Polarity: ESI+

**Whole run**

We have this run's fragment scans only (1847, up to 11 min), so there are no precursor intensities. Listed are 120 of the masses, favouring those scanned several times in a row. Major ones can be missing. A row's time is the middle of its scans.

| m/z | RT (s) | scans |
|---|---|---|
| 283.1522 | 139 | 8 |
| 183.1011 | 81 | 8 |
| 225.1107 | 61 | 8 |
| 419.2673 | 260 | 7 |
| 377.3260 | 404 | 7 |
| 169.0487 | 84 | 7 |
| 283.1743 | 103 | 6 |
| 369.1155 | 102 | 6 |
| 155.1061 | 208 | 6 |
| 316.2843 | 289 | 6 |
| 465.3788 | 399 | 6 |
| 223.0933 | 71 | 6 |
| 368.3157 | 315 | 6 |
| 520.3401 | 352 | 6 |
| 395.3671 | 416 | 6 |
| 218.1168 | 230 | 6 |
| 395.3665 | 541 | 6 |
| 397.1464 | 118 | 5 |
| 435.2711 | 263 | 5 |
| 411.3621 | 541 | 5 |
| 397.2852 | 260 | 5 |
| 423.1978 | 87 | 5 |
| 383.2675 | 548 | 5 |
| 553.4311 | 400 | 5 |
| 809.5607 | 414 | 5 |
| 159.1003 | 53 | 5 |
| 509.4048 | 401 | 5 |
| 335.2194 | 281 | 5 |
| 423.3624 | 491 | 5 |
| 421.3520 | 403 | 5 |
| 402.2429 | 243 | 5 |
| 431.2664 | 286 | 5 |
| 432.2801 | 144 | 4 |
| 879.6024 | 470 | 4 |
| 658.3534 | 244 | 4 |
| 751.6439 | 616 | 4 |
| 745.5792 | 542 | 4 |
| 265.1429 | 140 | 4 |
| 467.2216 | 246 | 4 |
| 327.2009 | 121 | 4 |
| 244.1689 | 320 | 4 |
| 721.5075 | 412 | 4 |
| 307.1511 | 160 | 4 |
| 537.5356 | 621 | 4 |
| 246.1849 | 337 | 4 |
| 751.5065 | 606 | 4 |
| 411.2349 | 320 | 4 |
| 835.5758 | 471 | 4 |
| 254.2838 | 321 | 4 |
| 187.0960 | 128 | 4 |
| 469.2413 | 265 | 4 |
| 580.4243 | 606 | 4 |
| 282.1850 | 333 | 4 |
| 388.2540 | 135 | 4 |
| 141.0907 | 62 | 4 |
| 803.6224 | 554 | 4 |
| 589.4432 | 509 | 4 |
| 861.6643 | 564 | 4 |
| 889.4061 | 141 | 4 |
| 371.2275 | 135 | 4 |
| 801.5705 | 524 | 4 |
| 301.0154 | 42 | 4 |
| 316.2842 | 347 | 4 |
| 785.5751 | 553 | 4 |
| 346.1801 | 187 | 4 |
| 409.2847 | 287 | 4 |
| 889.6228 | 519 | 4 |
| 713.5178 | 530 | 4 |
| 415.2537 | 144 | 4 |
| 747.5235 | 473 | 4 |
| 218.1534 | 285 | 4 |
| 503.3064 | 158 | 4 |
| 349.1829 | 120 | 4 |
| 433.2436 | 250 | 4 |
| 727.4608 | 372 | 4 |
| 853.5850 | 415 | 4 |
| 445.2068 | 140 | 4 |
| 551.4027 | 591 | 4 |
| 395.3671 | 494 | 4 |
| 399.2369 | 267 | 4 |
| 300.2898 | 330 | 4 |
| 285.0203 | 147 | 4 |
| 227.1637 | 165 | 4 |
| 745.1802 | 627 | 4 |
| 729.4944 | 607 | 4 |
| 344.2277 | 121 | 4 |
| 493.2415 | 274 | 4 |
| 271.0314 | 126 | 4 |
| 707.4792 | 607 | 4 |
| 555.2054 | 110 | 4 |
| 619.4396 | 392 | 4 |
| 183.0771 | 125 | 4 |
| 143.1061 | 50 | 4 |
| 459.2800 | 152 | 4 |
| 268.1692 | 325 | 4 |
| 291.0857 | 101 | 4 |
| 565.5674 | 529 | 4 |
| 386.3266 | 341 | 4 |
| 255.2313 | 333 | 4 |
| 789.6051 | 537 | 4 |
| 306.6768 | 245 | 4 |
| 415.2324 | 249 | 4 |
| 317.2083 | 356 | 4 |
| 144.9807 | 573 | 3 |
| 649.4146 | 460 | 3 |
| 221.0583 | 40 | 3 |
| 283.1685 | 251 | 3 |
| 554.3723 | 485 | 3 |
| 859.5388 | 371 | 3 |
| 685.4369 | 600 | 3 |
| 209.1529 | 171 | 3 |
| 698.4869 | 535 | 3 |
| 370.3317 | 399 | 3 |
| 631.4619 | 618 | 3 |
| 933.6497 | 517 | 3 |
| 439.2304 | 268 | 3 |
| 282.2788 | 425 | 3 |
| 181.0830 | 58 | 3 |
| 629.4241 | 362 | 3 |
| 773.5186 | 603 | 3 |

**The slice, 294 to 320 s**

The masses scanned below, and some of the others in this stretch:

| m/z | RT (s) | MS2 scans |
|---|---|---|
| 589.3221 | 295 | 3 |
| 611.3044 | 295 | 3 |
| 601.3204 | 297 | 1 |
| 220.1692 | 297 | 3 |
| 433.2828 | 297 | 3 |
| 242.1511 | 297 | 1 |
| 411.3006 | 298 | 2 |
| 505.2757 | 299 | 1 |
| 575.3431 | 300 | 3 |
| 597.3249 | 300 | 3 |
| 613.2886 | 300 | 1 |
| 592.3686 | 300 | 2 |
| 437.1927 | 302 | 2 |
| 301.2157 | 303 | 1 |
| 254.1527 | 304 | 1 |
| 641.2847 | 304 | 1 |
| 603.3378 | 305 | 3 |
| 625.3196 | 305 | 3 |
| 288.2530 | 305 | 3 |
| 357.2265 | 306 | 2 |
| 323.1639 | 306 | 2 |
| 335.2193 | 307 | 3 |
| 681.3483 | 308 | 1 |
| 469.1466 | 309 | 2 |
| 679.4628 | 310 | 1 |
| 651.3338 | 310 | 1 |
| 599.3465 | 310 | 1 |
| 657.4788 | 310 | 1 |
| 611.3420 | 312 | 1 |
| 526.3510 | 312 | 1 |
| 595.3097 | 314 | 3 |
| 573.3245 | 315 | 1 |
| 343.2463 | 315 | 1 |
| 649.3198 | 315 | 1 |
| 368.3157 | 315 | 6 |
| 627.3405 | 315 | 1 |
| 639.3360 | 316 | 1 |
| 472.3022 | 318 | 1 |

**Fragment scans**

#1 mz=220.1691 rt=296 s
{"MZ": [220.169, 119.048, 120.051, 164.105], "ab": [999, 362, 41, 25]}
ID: Best ion formula, uncertain: C14H22NO+. This scan alone may not settle the call.
Fragment ions:
  220.169 precursor
  119.048 C8H7O+

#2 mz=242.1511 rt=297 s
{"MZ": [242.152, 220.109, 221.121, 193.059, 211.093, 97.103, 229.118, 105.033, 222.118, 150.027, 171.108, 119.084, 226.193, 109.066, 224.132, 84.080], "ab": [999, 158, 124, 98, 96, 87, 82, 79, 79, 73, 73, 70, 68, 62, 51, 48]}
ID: The ion is C14H21NNaO+. This ion alone may not settle the call.

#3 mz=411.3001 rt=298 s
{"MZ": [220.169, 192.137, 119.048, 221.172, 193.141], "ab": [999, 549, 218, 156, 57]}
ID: Ranked ion formulas (unconfirmed): C26H39N2O2+, score 0.77. Top candidate: [M+H]+ of C26H38N2O2. Assuming C26H39N2O2+: fragments: 220.169 C14H22NO+, 192.137 C12H18NO+, 119.048 C8H7O+.

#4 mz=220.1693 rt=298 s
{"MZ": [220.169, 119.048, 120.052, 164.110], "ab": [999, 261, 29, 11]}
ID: The ion is C14H22NO+. Class: Benzene and substituted derivatives.
Fragment ions:
  220.169 precursor
  119.048 C8H7O+

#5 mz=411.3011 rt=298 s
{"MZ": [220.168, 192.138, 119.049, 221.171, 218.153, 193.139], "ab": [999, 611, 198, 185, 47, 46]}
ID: Ranked ion formulas (unconfirmed): C26H39N2O2+, score 0.31.

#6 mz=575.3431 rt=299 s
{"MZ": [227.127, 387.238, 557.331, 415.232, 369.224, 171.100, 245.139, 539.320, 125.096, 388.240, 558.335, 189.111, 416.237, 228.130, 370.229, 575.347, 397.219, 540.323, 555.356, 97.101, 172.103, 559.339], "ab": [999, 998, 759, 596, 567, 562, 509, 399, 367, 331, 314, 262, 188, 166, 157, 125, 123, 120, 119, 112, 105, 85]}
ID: Best ion formula, uncertain: C29H51O11+.
Fragment ions:
  575.347 precursor
  557.331 C29H49O10+ (H2O lost)
  539.320 C29H47O9+ (2 H2O lost)
  415.232 C21H35O8+
  397.219 C21H33O7+
  387.238 C20H35O7+
  227.127 C12H19O4+
  189.111 C9H17O4+
  171.100 C9H15O3+
  125.096 C8H13O+
  97.101 C7H13+

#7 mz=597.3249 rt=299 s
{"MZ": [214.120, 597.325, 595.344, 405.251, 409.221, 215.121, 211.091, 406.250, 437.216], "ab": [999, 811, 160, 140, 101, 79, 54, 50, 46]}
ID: Best ion formula, uncertain: C29H50NaO11+.
Fragment ions:
  597.325 precursor
  409.221 C22H33O7+

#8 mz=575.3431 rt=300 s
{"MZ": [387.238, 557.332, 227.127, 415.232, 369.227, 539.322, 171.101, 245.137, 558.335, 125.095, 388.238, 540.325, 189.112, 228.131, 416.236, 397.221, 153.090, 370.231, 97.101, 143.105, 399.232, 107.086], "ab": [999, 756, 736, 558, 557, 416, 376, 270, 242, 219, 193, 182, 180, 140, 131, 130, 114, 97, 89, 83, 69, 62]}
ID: Best ion formula, uncertain: C29H51O11+.
Fragment ions:
  557.332 C29H49O10+ (H2O lost)
  539.322 C29H47O9+ (2 H2O lost)
  415.232 C21H35O8+
  397.221 C21H33O7+
  387.238 C20H35O7+
  369.227 C20H33O6+
  245.137 C12H21O5+
  227.127 C12H19O4+
  171.101 C9H15O3+
  153.090 C9H13O2+
  125.095 C8H13O+
  107.086 C8H11+
  97.101 C7H13+

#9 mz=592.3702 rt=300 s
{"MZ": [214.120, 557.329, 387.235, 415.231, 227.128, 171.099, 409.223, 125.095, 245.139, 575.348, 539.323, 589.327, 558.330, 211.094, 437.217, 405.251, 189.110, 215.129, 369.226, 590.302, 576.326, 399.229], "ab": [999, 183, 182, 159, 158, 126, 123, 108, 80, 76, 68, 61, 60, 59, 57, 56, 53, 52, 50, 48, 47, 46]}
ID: Best ion formula, uncertain: C29H54NO11+.
Fragment ions:
  557.329 C29H49O10+ (H2O + NH3 lost)
  415.231 C21H35O8+
  387.235 C20H35O7+
  369.226 C20H33O6+
  125.095 C8H13O+

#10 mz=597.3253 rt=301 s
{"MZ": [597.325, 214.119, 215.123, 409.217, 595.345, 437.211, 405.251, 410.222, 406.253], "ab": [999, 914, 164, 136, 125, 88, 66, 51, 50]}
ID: Best ion formula, uncertain: C29H50NaO11+.
Fragment ions:
  597.325 precursor
  437.211 C21H34NaO8+
  409.217 C20H34NaO7+

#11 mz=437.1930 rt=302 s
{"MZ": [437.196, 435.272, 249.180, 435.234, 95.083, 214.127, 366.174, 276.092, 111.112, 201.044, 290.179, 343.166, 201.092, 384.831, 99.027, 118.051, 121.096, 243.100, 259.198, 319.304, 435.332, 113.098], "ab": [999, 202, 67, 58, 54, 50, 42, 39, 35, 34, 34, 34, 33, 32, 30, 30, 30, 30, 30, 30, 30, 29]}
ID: No annotation.

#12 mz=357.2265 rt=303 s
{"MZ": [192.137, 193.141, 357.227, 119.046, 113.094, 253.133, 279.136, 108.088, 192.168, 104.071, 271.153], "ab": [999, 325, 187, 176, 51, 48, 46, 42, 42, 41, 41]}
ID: Best ion formula, uncertain: C19H33O6+. This scan alone may not settle the call.

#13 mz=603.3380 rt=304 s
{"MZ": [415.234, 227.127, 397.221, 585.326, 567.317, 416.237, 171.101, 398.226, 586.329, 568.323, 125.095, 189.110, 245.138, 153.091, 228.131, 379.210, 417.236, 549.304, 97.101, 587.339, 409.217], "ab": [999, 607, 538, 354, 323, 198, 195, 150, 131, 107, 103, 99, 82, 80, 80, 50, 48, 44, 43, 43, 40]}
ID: The ion is C30H51O12+.
Fragment ions:
  585.326 C30H49O11+ (H2O lost)
  567.317 C30H47O10+ (2 H2O lost)
  549.304 C30H45O9+ (3 H2O lost)
  397.221 C21H33O7+
  379.210 C21H31O6+
  245.138 C12H21O5+
  227.127 C12H19O4+
  189.110 C9H17O4+
  171.101 C9H15O3+
  153.091 C9H13O2+
  125.095 C8H13O+
  97.101 C7H13+

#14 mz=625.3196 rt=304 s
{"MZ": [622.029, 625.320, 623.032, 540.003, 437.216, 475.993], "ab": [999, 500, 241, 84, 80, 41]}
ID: Best ion formula, uncertain: C30H50NaO12+. This ion alone may not settle the call. Some main peaks are unassigned, so the spectrum may be mixed.

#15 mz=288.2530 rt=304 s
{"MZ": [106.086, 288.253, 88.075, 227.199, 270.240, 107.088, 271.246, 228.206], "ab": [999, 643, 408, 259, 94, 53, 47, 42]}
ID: [M+H]+ of C16H33NO3; a weak lead is Lauryl diethanolamide, CCCCCCCCCCCC(=O)N(CCO)CCO or something close to it. This scan alone may not settle the call.
Fragment ions:
  288.253 precursor
  227.199 C14H27O2+ (C2H7NO lost)
  106.086 C4H12NO2+
  88.075 C4H10NO+

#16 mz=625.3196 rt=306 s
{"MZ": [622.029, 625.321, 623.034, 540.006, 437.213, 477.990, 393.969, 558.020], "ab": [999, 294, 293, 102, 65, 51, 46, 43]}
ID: Best ion formula, uncertain: C30H50NaO12+. This ion alone may not settle the call. Some main peaks are unassigned, so the spectrum may be mixed.

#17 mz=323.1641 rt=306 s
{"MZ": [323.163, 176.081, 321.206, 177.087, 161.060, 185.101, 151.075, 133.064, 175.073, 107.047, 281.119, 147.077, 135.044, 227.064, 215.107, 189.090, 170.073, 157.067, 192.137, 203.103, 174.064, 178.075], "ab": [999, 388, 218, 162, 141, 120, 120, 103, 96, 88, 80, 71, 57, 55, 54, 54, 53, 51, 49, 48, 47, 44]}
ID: Best ion formula, uncertain: C21H23O3+. This scan alone may not settle the call.

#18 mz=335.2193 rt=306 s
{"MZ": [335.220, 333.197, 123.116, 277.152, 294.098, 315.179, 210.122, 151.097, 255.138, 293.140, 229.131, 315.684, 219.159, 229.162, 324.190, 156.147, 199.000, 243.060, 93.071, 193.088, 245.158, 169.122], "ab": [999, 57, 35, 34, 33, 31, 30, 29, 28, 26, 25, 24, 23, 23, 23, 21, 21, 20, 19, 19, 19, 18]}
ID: Best ion formula, uncertain: C18H32NaO4+. This scan alone may not settle the call.

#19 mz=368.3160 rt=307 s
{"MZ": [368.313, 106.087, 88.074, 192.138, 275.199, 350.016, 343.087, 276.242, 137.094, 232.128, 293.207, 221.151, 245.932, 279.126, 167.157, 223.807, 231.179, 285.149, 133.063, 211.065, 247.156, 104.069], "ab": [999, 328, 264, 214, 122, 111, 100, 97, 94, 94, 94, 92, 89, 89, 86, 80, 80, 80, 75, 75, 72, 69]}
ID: Best ion formula, uncertain: C22H42NO3+.

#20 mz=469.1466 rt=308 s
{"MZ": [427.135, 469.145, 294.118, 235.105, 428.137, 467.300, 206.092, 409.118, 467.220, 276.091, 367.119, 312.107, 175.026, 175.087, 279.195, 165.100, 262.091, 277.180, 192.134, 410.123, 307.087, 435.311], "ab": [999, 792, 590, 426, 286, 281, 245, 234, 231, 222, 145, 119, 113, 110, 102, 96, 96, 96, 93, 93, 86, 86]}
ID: [M+H]+ of C21H20N6O7, probably COC(=O)CN(CC(=O)OC)c1ccc(N=Nc2ccc([N+](=O)[O-])cc2C#N)c(NC(C)=O)c1.
Fragment ions:
  469.145 precursor
  427.135 C19H19N6O6+ (C2H2O lost)
  294.118 C12H16N5O4+
  235.105 C10H13N5O2+•
  206.092 C10H12N3O2+
  175.026 C9H5NO3+•
Chance of each structure for C21H20N6O7 [M+H]+:
  COC(=O)CN(CC(=O)OC)c1ccc(N=Nc2ccc([N+](=O)[O-])cc2C#N)c(NC(C)=O)c1 (0.71)
  something else (0.29)

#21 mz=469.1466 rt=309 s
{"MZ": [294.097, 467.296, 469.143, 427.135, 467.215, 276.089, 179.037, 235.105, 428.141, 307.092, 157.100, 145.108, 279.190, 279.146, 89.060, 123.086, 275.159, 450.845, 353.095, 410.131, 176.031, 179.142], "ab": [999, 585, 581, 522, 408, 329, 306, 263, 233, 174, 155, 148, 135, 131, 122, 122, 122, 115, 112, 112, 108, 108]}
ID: [M+H]+ of C21H20N6O7; best candidate, uncertain: COC(=O)CN(CC(=O)OC)c1ccc(N=Nc2ccc([N+](=O)[O-])cc2C#N)c(NC(C)=O)c1. This scan alone may not settle the call.
Fragment ions:
  469.143 precursor
  427.135 C19H19N6O6+ (C2H2O lost)
  410.131 C19H18N6O5+•
  353.095 C13H15N5O7+•
  307.092 C15H11N6O2+
  276.089 C17H12N2O2+•
  157.100 C12H13+
  145.108 C5H13N4O+
  89.060 C4H9O2+
Chance of each structure for C21H20N6O7 [M+H]+:
  COC(=O)CN(CC(=O)OC)c1ccc(N=Nc2ccc([N+](=O)[O-])cc2C#N)c(NC(C)=O)c1 (0.65)
  something else (0.35)

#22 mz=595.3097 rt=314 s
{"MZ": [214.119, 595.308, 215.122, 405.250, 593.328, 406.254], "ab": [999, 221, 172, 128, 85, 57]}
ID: Best ion formula, uncertain: C30H44N4NaO7+. This ion alone may not settle the call.
Fragment ions:
  595.308 precursor
  214.119 C12H17NNaO+

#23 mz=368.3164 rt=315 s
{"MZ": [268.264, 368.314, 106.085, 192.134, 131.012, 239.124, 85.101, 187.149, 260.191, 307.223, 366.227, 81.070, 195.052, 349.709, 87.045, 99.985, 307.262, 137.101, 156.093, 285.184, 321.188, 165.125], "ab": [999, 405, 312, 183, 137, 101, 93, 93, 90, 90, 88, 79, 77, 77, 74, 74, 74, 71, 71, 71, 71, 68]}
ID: Best ion formula, uncertain: C22H42NO3+.

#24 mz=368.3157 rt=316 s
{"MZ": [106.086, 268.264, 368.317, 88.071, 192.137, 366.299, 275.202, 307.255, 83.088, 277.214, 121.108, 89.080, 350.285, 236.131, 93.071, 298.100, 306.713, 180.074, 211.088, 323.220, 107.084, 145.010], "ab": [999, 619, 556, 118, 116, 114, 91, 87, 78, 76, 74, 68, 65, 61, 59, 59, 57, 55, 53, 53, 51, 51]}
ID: Ranked ion formulas (unconfirmed): C22H42NO3+, score 0.55. Top candidate: [M+H]+ of C22H41NO3. Assuming C22H42NO3+: fragments: 268.264 C17H34NO+, 192.137 C12H18NO+, 106.086 C4H12NO2+.

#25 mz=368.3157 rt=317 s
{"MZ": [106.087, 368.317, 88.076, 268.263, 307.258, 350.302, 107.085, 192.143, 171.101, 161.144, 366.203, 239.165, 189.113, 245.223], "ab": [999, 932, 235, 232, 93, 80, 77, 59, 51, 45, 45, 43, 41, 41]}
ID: Ranked ion formulas (unconfirmed): C22H42NO3+, score 0.94. Top candidate: [M+H]+ of C22H41NO3. Assuming C22H42NO3+: peaks explained: 350.302 C22H40NO2+, 268.263 C17H34NO+, 171.101 C9H15O3+, 107.085 C8H11+, 106.087 C4H12NO2+, 88.076 C4H10NO+.

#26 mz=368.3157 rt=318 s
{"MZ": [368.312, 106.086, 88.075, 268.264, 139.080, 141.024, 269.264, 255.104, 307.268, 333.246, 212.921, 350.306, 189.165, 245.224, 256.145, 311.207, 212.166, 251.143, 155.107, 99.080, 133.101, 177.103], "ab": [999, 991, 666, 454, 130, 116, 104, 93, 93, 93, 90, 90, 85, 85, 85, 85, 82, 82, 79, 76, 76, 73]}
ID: By mass alone: 155.107 C9H15O2+, 133.101 C10H13+, 106.086 C4H12NO2+, 88.075 C4H10NO+.

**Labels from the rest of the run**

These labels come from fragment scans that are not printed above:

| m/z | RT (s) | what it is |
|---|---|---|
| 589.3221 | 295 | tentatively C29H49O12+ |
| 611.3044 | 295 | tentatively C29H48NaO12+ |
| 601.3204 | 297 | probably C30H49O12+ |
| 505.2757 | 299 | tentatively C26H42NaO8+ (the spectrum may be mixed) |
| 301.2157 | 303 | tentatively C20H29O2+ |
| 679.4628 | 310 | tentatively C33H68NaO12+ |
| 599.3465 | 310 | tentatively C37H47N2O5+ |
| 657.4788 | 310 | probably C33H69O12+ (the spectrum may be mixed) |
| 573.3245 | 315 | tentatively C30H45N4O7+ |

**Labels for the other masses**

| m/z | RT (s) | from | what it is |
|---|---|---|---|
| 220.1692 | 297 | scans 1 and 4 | tentatively C14H22NO+ |
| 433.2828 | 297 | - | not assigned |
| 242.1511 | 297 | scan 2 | probably C14H21NNaO+ |
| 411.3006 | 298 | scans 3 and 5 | not assigned |
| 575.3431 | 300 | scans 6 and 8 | tentatively C29H51O11+ |
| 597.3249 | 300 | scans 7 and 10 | tentatively C29H50NaO11+ |
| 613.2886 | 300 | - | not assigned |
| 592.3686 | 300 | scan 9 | tentatively C29H54NO11+ |
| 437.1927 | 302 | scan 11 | not assigned |
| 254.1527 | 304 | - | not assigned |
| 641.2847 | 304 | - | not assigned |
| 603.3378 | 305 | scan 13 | C30H51O12+ |
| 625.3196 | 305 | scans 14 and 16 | tentatively C30H50NaO12+ (the spectrum may be mixed) |
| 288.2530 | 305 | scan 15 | tentatively Lauryl diethanolamide or an isomer, C16H33NO3 [M+H]+, usually a lab contaminant |
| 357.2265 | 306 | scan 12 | tentatively C19H33O6+ |
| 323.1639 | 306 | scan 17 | tentatively C21H23O3+ |
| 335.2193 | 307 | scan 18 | tentatively C18H32NaO4+ |
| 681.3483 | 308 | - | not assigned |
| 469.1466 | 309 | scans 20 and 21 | likely COC(=O)CN(CC(=O)OC)c1ccc(N=Nc2ccc([N+](=O)[O-])cc2C#N)c(NC(C)=O)c1, C21H20N6O7 [M+H]+ |
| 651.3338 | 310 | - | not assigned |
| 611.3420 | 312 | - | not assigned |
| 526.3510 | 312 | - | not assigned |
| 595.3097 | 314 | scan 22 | tentatively C30H44N4NaO7+ |
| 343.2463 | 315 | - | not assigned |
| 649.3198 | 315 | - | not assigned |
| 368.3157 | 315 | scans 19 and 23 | tentatively C22H42NO3+ |
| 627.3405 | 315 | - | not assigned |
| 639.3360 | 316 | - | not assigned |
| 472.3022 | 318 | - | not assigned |